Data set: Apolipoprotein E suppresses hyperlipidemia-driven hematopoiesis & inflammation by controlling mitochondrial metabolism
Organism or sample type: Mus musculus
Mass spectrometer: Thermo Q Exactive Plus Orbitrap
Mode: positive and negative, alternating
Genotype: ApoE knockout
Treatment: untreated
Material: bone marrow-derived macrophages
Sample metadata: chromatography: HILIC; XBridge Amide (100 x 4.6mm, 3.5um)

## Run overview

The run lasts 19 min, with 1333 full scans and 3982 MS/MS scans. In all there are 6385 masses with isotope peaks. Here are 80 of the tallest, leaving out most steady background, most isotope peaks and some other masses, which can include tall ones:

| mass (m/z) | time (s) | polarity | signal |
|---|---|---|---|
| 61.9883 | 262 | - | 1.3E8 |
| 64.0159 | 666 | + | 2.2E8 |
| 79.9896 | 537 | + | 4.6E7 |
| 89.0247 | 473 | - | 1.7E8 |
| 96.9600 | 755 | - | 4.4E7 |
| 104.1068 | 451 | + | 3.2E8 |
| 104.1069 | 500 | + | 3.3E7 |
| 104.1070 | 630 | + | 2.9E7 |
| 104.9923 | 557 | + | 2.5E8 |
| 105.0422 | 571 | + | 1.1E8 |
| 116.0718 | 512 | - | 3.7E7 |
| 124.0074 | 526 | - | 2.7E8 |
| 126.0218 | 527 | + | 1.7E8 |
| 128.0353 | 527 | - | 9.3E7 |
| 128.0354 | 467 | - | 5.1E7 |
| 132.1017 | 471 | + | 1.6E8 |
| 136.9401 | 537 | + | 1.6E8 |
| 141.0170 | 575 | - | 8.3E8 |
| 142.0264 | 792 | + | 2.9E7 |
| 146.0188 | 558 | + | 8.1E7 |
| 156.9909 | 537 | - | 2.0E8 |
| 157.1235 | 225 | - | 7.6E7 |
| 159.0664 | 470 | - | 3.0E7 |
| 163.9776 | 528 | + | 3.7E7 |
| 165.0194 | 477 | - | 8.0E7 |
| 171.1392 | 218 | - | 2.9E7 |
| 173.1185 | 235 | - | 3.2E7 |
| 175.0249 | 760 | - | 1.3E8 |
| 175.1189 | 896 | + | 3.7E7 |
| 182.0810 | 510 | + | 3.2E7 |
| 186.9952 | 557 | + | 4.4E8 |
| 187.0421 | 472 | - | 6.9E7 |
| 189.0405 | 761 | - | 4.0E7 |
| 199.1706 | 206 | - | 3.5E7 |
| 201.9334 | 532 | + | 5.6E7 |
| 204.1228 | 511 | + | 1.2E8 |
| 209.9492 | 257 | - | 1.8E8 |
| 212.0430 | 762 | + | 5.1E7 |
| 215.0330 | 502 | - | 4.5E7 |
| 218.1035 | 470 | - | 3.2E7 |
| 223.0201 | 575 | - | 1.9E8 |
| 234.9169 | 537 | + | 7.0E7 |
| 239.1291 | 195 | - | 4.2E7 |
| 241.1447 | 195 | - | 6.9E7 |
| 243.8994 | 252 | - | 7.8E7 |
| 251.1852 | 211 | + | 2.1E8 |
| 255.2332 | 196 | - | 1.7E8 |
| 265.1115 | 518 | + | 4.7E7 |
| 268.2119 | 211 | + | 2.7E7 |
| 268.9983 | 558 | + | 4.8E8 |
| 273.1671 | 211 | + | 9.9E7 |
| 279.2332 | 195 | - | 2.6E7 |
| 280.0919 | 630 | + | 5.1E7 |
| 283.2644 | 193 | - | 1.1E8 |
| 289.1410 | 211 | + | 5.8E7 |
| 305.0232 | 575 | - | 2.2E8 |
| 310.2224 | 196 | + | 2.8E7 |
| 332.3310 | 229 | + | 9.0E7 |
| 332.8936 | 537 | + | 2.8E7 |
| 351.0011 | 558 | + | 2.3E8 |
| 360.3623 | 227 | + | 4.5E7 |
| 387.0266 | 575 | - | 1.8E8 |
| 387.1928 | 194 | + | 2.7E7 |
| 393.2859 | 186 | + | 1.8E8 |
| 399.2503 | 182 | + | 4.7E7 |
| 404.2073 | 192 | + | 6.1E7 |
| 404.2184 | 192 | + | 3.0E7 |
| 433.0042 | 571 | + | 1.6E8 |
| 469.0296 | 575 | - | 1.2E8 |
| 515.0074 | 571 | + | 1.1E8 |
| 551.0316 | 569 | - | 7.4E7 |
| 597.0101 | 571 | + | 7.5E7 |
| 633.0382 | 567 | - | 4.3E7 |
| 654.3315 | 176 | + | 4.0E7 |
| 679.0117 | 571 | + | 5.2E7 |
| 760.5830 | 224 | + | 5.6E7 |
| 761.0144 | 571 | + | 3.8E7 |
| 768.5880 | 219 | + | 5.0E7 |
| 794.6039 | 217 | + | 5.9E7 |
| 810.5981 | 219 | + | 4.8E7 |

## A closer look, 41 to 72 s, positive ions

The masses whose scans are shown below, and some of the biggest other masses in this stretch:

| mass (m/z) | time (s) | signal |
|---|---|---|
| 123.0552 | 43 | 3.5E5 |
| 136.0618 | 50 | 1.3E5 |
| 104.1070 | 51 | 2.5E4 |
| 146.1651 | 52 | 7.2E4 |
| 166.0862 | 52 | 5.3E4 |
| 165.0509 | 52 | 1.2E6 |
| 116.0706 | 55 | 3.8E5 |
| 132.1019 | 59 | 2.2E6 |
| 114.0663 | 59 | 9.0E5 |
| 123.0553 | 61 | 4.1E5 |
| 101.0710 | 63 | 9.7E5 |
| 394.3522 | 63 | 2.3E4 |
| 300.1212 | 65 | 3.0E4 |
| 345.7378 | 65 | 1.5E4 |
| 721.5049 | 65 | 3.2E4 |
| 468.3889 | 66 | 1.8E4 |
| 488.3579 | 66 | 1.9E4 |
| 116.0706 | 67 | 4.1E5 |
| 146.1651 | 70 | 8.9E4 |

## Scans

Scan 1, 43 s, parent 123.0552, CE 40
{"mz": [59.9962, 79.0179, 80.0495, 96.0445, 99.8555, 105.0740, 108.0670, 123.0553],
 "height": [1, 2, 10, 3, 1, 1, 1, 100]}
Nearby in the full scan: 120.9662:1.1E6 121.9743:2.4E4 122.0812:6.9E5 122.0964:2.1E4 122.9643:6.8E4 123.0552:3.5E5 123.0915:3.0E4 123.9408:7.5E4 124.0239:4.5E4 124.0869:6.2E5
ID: Tentatively Nicotinamide, NC(=O)c1cccnc1 or a related isomer (C6H6N2O, [M+H]+). Class: Pyridines and derivatives.
Annotated peaks: m/z 79.0179 C5H3O+ (CH4N2 lost); m/z 80.0495 C5H6N+ (HNCO lost); m/z 96.0445 C5H6NO+ (HCN lost); m/z 123.0553 C6H7N2O+ (precursor)
Structure candidates for C6H6N2O [M+H]+, most likely first: Nicotinamide, NC(=O)c1cccnc1 (44%); Isonicotinamide, NC(=O)c1ccncc1 (3%); other (53%)

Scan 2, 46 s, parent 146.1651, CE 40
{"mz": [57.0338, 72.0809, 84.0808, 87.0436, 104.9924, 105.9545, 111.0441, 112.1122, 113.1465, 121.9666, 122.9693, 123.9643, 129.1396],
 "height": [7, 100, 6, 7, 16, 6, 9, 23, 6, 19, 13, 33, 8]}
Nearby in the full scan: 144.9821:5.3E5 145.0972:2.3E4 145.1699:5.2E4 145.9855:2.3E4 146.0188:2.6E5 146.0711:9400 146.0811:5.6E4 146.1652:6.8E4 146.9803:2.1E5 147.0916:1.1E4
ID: Best ion formula, uncertain: C7H20N3+. This spectrum alone may not be enough to confirm it. The spectrum may be mixed.

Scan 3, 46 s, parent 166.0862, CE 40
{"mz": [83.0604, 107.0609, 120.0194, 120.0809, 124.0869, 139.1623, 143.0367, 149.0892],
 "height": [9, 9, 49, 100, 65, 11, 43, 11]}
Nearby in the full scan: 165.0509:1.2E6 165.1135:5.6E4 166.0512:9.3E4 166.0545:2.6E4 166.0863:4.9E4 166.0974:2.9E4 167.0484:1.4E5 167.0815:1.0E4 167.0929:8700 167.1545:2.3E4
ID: The ion is C9H12NO2+. A better scan would help confirm this. The spectrum may be mixed.

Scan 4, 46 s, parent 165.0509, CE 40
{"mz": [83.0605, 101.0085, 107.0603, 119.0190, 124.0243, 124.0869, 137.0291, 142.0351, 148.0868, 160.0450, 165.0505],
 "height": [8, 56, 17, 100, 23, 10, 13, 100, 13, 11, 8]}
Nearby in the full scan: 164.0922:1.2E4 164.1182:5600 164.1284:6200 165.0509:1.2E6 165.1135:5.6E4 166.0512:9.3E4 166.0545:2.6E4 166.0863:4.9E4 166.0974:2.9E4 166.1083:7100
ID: Reads as magnesium adduct ion (MgC6H9N2O2+).

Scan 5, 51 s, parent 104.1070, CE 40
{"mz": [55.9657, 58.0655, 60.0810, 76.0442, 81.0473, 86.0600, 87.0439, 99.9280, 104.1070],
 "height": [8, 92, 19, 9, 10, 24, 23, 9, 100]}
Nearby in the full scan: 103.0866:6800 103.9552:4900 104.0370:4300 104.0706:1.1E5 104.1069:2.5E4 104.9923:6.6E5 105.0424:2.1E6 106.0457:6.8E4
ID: [M]+ of C5H14NO: Choline, C[N+](C)(C)CCO. Class: Organonitrogen compounds. A better scan would help confirm this. The spectrum may be mixed.
Annotated peaks: m/z 58.0655 C3H8N+ dimethyliminium; m/z 60.0810 C3H10N+ protonated trimethylamine; m/z 104.1070 C5H14NO+ (precursor)
Structure candidates for C5H14NO [M]+, most likely first: Choline, C[N+](C)(C)CCO (91%); other (9%)

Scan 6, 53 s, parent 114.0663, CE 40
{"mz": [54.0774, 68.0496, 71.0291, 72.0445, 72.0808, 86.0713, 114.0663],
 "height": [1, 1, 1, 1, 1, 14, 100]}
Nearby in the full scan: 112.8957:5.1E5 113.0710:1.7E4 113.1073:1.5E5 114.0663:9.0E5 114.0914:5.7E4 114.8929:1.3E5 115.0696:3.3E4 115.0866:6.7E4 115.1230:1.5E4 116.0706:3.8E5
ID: Tentatively Creatinine, CN1CC(=O)NC1=N (C4H7N3O, [M+H]+).
Annotated peaks: m/z 72.0445 C3H6NO+ (CH2N2 lost); m/z 86.0713 C3H8N3+ (CO lost); m/z 114.0663 C4H8N3O+ (precursor)
Structure candidates, most likely first: Creatinine, CN1CC(=O)NC1=N as [M+H]+ (63%); Creatine, CN(CC(=O)O)C(=N)N as [M+H-H2O]+ (3%); other (34%)

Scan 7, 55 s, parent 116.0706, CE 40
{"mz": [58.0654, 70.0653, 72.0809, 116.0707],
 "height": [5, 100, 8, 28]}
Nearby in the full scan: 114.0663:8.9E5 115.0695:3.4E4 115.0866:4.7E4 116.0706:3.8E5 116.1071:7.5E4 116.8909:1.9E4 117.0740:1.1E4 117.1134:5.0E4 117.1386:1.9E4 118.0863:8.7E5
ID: Ion C5H10NO2+, likely [M+H]+ of C5H9NO2; structure open. Class: Carboxylic acids and derivatives.
Annotated peaks: m/z 58.0654 C3H8N+ (C2H2O2 lost); m/z 70.0653 C4H8N+ (CH2O2 lost); m/z 72.0809 C4H10N+ (CO2 lost); m/z 116.0707 C5H10NO2+ (precursor)
Structure candidates for C5H9NO2 [M+H]+, most likely first: Proline, O=C(O)C1CCCN1 (36%); Allylglycine, C=CCC(N)C(=O)O (4%); other (60%)

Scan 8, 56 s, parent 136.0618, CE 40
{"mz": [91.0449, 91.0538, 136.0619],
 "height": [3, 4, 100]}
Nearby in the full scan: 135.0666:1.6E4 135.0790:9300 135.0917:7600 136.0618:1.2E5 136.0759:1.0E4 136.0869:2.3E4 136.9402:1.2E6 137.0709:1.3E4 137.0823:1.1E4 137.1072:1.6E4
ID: Best ion formula, uncertain: C5H6N5+. A better scan would help confirm this.

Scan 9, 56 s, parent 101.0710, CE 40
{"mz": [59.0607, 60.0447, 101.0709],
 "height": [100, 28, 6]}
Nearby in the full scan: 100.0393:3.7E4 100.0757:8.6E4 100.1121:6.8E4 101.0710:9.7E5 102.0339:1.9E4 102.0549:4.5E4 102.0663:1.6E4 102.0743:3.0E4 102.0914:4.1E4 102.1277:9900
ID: Ion C4H9N2O+, likely [M+H]+ of C4H8N2O; structure open. A better scan would help confirm this.
Annotated peaks: m/z 59.0607 C2H7N2+ (C2H2O lost); m/z 60.0447 C2H6NO+ (C2H3N lost); m/z 101.0709 C4H9N2O+ (precursor)
Structure candidates for C4H8N2O [M+H]+, most likely first: N-(methyliminomethyl)acetamide, CN=CNC(C)=O (7%); N-(1-aminoethylidene)acetamide, CC(=O)N=C(C)N (5%); other (88%)

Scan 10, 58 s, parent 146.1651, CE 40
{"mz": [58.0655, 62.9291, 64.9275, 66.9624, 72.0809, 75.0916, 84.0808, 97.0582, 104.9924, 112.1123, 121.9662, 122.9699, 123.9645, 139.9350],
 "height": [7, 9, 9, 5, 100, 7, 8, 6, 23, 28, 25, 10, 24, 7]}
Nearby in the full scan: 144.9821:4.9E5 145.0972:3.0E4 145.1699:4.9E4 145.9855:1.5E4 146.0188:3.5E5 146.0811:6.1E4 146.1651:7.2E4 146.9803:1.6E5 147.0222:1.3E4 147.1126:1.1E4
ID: Best ion formula, uncertain: C7H20N3+. This spectrum alone may not be enough to confirm it. The spectrum may be mixed.

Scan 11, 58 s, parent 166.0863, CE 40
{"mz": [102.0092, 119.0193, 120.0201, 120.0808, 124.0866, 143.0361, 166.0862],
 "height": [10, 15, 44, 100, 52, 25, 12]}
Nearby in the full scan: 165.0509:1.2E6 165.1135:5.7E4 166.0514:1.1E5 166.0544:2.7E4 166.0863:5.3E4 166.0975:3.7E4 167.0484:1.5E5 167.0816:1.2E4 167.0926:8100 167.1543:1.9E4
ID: Tentatively Phenylalanine, NC(Cc1ccccc1)C(=O)O (C9H11NO2, [M+H]+). The spectrum may be mixed.
Annotated peaks: m/z 120.0201 C7H4O2+•; m/z 120.0808 C8H10N+ (CH2O2 lost); m/z 166.0862 C9H12NO2+ (precursor)
Structure candidates for C9H11NO2 [M+H]+, most likely first: Phenylalanine, NC(Cc1ccccc1)C(=O)O (51%); phenyl-Alanine, CC(Nc1ccccc1)C(=O)O (4%); other (45%)

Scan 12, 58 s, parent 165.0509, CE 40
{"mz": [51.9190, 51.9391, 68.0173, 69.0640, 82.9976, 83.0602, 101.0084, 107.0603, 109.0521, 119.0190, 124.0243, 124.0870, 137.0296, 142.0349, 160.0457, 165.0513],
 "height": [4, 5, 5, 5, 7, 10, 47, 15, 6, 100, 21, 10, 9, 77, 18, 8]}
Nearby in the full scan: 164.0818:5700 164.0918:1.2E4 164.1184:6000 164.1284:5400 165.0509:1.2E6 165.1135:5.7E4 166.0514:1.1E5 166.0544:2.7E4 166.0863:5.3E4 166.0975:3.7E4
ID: Reads as magnesium adduct ion (MgC6H9N2O2+).

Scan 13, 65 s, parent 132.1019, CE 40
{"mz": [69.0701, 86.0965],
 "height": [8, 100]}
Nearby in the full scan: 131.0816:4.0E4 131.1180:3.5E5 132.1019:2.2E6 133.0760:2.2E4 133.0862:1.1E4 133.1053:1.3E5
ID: Tentatively Isoleucine, CCC(C)C(N)C(=O)O or a related isomer (C6H13NO2, [M+H]+). Class: Carboxylic acids and derivatives.
Annotated peaks: m/z 69.0701 C5H9+ (CH5NO2 lost); m/z 86.0965 C5H12N+ (CH2O2 lost)
Structure candidates for C6H13NO2 [M+H]+, most likely first: Isoleucine, CCC(C)C(N)C(=O)O (32%); Leucine, CC(C)CC(N)C(=O)O (9%); Norleucine, CCCCC(N)C(=O)O (3%); other (56%)

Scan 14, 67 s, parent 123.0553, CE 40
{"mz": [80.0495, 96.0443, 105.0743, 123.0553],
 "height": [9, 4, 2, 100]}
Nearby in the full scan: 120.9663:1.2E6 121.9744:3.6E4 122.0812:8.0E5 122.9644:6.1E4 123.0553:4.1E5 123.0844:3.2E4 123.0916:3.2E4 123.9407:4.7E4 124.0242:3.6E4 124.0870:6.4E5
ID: Tentatively Nicotinamide, NC(=O)c1cccnc1 or a related isomer (C6H6N2O, [M+H]+). Class: Pyridines and derivatives.
Annotated peaks: m/z 80.0495 C5H6N+ (HNCO lost); m/z 96.0443 C5H6NO+ (HCN lost); m/z 123.0553 C6H7N2O+ (precursor)
Structure candidates for C6H6N2O [M+H]+, most likely first: Nicotinamide, NC(=O)c1cccnc1 (45%); Isonicotinamide, NC(=O)c1ccncc1 (3%); other (52%)

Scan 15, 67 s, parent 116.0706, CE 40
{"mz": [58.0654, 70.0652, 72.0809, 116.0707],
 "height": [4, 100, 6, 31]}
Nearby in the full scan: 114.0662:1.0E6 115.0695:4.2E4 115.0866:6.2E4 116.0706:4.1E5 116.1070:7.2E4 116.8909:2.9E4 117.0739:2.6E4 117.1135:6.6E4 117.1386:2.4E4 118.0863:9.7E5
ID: Ion C5H10NO2+, likely [M+H]+ of C5H9NO2; structure open. Class: Carboxylic acids and derivatives.
Annotated peaks: m/z 58.0654 C3H8N+ (C2H2O2 lost); m/z 70.0652 C4H8N+ (CH2O2 lost); m/z 72.0809 C4H10N+ (CO2 lost); m/z 116.0707 C5H10NO2+ (precursor)
Structure candidates for C5H9NO2 [M+H]+, most likely first: Proline, O=C(O)C1CCCN1 (36%); Allylglycine, C=CCC(N)C(=O)O (4%); other (60%)

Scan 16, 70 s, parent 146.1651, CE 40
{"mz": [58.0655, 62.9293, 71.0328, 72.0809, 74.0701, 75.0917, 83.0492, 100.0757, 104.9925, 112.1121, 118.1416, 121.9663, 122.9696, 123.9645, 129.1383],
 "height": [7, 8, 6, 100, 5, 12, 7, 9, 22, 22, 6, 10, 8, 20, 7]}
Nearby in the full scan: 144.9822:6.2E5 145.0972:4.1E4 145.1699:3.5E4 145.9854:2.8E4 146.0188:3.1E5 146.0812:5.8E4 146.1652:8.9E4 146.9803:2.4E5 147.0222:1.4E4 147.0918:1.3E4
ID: [M+H]+ of C7H19N3: spermidine, NCCCCNCCCN, or an isomer much like it. Class: Organonitrogen compounds.
Annotated peaks: m/z 58.0655 C3H8N+ (C4H12N2 lost); m/z 72.0809 C4H10N+ (C3H10N2 lost); m/z 75.0917 C3H11N2+ (C4H9N lost); m/z 129.1383 C7H17N2+ (NH3 lost)
Structure candidates for C7H19N3 [M+H]+, most likely first: spermidine, NCCCCNCCCN (49%); other (51%)

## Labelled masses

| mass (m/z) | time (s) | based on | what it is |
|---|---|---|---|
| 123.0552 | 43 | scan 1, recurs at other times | tentatively Nicotinamide or an isomer, C6H6N2O [M+H]+ (perhaps background, or a peak's tail) |
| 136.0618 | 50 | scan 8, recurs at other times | tentatively C5H6N5+ (perhaps background, or a peak's tail) |
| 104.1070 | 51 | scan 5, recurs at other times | likely Choline, C5H14NO [M]+ (the spectrum may be mixed) (perhaps background, or a peak's tail) |
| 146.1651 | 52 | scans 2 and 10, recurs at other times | tentatively C7H20N3+ (the spectrum may be mixed) (perhaps background, or a peak's tail) |
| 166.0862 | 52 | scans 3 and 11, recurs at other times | tentatively Phenylalanine, C9H11NO2 [M+H]+ (the spectrum may be mixed) (perhaps background, or a peak's tail) |
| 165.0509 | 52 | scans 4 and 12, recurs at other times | probably a magnesium adduct ion (perhaps background, or a peak's tail) |
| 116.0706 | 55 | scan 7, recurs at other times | probably C5H9NO2 [M+H]+ (perhaps background, or a peak's tail) |
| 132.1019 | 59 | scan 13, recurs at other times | tentatively Isoleucine or an isomer, C6H13NO2 [M+H]+ (perhaps background, or a peak's tail) |
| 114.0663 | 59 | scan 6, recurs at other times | tentatively Creatinine, C4H7N3O [M+H]+ (perhaps background, or a peak's tail) |
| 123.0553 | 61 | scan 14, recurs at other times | tentatively Nicotinamide or an isomer, C6H6N2O [M+H]+ (perhaps background, or a peak's tail) |
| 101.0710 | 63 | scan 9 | probably C4H8N2O [M+H]+ |
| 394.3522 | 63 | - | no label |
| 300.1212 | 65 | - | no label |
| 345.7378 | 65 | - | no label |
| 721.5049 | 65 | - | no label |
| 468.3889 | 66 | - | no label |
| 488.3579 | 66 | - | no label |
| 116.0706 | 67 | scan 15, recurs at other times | probably C5H9NO2 [M+H]+ (perhaps background, or a peak's tail) |
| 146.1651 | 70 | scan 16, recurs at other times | spermidine or an isomer, C7H19N3 [M+H]+ (perhaps background, or a peak's tail) |